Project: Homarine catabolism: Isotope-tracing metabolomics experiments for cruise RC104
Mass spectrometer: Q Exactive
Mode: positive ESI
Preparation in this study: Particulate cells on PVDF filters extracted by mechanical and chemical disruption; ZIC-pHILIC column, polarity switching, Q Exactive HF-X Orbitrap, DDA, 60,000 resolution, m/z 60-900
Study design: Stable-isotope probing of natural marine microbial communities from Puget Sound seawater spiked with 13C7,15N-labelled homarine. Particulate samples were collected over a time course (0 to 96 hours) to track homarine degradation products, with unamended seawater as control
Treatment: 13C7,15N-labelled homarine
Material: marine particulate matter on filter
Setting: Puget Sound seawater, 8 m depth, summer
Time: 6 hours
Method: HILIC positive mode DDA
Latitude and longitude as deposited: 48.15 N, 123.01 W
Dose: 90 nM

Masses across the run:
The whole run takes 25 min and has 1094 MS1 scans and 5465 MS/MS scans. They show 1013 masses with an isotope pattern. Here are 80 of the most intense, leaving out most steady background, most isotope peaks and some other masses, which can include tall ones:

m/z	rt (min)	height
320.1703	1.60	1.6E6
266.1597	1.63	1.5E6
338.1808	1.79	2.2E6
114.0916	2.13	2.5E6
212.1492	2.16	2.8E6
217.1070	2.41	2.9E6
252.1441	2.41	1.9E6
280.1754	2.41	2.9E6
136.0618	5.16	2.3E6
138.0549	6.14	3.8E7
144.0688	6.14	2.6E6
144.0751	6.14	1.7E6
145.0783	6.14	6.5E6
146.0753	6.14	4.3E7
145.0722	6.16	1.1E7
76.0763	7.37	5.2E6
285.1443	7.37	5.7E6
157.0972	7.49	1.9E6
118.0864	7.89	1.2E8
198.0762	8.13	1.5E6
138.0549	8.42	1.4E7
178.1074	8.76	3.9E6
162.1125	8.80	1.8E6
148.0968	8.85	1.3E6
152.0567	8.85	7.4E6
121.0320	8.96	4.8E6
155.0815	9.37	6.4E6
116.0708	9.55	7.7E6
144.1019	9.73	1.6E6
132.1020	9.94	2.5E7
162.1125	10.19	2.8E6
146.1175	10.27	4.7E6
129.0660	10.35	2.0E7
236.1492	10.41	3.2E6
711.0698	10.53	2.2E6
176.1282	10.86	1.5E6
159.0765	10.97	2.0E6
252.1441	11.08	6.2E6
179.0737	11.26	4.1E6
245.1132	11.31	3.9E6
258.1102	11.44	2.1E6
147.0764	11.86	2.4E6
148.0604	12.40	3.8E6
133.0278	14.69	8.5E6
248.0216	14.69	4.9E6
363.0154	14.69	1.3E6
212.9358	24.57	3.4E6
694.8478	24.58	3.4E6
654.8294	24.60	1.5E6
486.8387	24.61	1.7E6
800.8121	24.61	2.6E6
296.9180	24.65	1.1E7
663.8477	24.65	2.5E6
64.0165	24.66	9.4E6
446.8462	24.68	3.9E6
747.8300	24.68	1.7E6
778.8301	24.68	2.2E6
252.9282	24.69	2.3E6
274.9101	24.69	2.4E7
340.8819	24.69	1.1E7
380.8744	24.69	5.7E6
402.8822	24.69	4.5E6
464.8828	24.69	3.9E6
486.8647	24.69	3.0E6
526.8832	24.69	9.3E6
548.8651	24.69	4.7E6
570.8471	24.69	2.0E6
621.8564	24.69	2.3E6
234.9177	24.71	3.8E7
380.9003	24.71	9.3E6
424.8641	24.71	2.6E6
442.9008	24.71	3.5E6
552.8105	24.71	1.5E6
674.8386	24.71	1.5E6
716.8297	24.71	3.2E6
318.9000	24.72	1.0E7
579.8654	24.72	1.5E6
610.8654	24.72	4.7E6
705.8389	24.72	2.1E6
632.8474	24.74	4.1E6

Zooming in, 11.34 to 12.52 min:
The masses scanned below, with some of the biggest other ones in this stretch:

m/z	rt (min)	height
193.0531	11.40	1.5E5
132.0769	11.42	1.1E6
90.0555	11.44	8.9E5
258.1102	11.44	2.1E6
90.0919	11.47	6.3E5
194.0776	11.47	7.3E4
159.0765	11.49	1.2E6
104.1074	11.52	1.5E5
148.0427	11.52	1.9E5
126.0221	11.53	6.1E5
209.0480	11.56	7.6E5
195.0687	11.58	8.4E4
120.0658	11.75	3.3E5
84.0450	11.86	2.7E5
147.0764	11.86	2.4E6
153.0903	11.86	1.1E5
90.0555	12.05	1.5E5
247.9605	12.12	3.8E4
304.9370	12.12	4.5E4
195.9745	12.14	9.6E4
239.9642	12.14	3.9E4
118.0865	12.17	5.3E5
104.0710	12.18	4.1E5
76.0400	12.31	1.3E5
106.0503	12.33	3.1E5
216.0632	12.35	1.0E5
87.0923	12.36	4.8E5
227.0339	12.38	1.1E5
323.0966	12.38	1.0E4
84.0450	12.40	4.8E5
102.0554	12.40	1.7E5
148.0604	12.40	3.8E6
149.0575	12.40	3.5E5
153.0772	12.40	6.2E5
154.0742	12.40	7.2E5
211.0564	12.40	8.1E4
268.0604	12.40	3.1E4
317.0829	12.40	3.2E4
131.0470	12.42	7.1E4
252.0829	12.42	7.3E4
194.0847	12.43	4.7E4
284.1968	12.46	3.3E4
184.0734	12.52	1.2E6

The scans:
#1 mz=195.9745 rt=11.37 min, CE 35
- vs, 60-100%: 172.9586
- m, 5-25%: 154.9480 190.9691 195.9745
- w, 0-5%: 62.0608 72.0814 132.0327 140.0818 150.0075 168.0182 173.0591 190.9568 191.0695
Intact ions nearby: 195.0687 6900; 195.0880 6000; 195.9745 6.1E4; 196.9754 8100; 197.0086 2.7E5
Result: Likely inorganic or metal-containing ion. (p = 0.80)

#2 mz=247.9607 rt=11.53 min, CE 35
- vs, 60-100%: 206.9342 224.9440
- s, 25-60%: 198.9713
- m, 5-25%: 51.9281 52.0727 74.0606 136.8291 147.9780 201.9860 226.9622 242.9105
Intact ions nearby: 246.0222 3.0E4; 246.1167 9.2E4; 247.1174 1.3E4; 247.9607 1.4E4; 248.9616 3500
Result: Likely inorganic or metal-containing ion. (p = 0.80)

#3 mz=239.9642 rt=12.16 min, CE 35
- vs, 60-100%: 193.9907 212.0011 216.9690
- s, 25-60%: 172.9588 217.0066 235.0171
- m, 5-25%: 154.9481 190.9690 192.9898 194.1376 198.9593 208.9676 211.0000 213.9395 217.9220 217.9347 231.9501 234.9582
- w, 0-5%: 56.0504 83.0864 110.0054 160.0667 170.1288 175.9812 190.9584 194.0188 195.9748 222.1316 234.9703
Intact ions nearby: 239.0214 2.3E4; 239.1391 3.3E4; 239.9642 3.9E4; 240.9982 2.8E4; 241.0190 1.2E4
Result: Likely inorganic or metal-containing ion. (p = 0.80)

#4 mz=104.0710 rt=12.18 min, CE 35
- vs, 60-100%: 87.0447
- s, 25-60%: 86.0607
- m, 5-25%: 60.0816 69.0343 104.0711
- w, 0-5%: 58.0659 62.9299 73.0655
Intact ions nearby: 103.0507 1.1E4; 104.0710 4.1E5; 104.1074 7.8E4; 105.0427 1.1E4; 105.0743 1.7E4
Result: [M+H]+ of C4H9NO2, probably gamma-Aminobutyric acid, NCCCC(=O)O. (p = 0.74).
Peak assignments:
58.0659 C3H8N+ (CH2O2 lost)
60.0816 C3H10N+ (CO2 lost)
69.0343 C4H5O+ (H2O + NH3 lost)
86.0607 C4H8NO+ (H2O lost)
87.0447 C4H7O2+ (NH3 lost)
104.0711 precursor
Possible structures for C4H9NO2 [M+H]+ (probability):
gamma-Aminobutyric acid, NCCCC(=O)O (74%)
not listed (26%)

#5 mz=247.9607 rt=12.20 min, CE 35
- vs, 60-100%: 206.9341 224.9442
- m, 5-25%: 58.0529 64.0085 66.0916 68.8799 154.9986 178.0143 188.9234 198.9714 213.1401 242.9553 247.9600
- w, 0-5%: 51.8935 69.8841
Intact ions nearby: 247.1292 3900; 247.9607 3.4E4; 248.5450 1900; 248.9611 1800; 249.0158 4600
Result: Likely inorganic or metal-containing ion. (p = 0.80)

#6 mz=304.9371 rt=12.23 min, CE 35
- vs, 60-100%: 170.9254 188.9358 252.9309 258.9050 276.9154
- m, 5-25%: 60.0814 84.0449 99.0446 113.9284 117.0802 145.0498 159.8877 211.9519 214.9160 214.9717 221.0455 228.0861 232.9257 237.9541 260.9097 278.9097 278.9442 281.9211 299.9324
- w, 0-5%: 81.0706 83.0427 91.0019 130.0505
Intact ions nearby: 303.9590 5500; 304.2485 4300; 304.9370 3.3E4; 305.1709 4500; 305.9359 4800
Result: Likely inorganic or metal-containing ion. (p = 0.80)

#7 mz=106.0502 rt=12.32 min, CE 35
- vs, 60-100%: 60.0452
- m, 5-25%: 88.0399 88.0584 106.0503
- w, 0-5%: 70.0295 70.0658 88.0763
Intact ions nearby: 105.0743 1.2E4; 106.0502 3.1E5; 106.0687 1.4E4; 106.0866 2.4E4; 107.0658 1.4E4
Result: [M+H]+ of C3H7NO3, probably SERINE, NC(CO)C(=O)O. (p = 0.83). Likely class: Carboxylic acids and derivatives.
Peak assignments:
60.0452 C2H6NO+ (CH2O2 lost)
88.0399 C3H6NO2+ (H2O lost)
106.0503 precursor
Possible structures for C3H7NO3 [M+H]+ (probability):
SERINE, NC(CO)C(=O)O (83%)
not listed (17%)

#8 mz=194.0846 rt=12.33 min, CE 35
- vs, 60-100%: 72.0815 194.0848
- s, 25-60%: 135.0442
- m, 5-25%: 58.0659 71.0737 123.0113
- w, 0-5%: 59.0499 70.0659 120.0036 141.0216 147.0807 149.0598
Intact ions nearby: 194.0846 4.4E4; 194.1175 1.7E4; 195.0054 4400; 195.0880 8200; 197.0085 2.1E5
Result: Best ion formula, uncertain: C7H16NO3S+. (p = 0.77).
Peak assignments:
58.0659 C3H8N+ (C4H8O3S lost)
72.0815 C4H10N+ (C3H6O3S lost)
123.0113 C3H7O3S+ (C4H9N lost)
194.0848 precursor

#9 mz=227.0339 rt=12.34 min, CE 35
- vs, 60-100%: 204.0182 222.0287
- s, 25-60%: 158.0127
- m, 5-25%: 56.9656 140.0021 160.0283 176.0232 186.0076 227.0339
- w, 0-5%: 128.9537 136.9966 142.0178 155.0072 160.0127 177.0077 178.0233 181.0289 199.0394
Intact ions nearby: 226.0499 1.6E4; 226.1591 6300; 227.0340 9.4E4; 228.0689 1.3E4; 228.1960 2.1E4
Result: Likely metal adduct ion. (p = 0.84)

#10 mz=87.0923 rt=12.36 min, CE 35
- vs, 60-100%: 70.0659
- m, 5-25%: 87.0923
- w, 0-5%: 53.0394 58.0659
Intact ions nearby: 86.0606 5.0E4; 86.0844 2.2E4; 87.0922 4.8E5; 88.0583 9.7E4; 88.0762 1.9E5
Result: C4H11N2+; most likely C4H10N2 as [M+H]+. No structure assigned. (p = 0.85).
Peak assignments:
70.0659 C4H8N+ (NH3 lost)
87.0923 precursor
Possible structures for C4H10N2 [M+H]+ (probability):
2-methylprop-1-ene-1,1-diamine, CC(C)=C(N)N (11%)
1-imino-2-methylpropan-2-amine, CC(C)(N)C=N (4%)
but-3-ene-1,1-diamine, C=CCC(N)N (4%)
2-(methylideneamino)propan-2-amine, C=NC(C)(C)N (4%)
pyrrolidin-3-amine, NC1CCNC1 (3%)
not listed (74%)

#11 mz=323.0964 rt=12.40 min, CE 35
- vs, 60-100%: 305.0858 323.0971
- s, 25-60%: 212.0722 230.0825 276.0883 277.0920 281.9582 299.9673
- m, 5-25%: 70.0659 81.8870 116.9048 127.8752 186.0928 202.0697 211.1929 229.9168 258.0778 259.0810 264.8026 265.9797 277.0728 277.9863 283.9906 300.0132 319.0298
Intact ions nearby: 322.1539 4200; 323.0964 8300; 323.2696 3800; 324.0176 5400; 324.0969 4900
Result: Mass differences fit H2O to 305.0858, CH2O2 to 277.0920, CH2O2 + H2O to 259.0810. Formula: undetermined. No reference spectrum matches.

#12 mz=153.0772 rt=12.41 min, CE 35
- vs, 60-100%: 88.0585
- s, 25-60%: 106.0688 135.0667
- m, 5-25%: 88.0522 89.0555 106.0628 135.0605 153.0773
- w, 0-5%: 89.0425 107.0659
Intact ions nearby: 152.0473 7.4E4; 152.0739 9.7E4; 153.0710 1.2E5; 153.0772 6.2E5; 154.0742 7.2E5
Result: Mass differences fit H2O to 135.0667. By mass alone: 135.0667 C6H7N4+. Formula: undetermined. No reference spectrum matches.

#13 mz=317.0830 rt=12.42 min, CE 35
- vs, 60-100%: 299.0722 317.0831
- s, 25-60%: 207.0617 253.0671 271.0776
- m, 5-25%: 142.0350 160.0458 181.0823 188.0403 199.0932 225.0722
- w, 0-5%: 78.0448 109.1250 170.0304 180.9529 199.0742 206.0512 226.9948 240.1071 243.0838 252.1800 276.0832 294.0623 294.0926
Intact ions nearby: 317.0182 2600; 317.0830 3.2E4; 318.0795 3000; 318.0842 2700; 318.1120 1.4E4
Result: Mass differences fit H2O to 299.0722, CH2O2 to 271.0776, CH2O2 + H2O to 253.0671, C5H7NO3 to 188.0403. Formula: undetermined. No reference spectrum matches.

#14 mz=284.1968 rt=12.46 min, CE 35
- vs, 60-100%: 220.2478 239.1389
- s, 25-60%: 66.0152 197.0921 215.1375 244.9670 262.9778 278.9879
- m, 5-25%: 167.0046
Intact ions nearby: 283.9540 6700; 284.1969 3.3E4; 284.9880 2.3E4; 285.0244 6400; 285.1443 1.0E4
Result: Likely inorganic or metal-containing ion. A better scan would help confirm this. (p = 0.78)

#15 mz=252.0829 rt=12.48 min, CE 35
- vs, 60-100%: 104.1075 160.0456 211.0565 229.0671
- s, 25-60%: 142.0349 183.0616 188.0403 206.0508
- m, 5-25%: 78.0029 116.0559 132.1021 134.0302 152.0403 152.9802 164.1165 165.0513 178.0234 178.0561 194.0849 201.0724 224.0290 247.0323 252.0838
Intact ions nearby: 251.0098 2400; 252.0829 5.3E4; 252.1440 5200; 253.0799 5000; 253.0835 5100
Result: By mass alone: 132.1021 C6H14NO2+. Formula: undetermined. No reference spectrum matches.

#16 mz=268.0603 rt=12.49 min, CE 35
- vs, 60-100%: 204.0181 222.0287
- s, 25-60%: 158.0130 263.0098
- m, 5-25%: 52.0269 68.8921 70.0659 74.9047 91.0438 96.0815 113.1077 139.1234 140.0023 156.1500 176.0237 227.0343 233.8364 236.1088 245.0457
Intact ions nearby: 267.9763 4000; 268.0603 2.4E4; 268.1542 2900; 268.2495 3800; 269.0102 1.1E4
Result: By mass alone: 113.1077 C6H13N2+, 96.0815 C6H10N+. Formula: undetermined. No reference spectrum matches.

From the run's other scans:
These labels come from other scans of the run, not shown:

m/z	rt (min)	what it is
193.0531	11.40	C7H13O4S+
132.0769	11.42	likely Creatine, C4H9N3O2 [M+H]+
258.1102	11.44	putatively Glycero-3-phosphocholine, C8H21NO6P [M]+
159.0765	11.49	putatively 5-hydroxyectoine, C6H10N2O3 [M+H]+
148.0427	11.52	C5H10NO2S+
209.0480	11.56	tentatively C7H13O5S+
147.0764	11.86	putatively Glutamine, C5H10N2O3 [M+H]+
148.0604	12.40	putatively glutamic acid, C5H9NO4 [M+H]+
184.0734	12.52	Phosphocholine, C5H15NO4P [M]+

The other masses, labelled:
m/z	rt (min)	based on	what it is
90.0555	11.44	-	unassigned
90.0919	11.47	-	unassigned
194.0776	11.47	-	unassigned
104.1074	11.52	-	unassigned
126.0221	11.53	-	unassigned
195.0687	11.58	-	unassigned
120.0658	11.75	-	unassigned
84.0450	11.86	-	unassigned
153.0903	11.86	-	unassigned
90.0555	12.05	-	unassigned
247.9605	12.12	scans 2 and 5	probably an inorganic or metal-containing ion
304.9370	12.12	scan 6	probably an inorganic or metal-containing ion
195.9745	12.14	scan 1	probably an inorganic or metal-containing ion
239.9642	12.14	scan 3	probably an inorganic or metal-containing ion
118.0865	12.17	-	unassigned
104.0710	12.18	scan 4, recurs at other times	likely gamma-Aminobutyric acid, C4H9NO2 [M+H]+ (perhaps background, or a peak's tail)
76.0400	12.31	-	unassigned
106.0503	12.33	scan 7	likely SERINE, C3H7NO3 [M+H]+
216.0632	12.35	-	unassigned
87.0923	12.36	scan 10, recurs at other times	probably C4H10N2 [M+H]+ (perhaps background, or a peak's tail)
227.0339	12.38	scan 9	probably a metal adduct ion
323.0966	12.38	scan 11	unassigned
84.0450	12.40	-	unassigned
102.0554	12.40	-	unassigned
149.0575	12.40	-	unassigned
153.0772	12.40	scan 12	unassigned
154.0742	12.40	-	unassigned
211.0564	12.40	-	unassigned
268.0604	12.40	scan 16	unassigned
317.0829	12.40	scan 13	unassigned
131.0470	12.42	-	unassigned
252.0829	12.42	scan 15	unassigned
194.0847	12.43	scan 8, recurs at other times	tentatively C7H16NO3S+ (perhaps background, or a peak's tail)
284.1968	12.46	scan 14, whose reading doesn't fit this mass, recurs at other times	unassigned (perhaps background, or a peak's tail)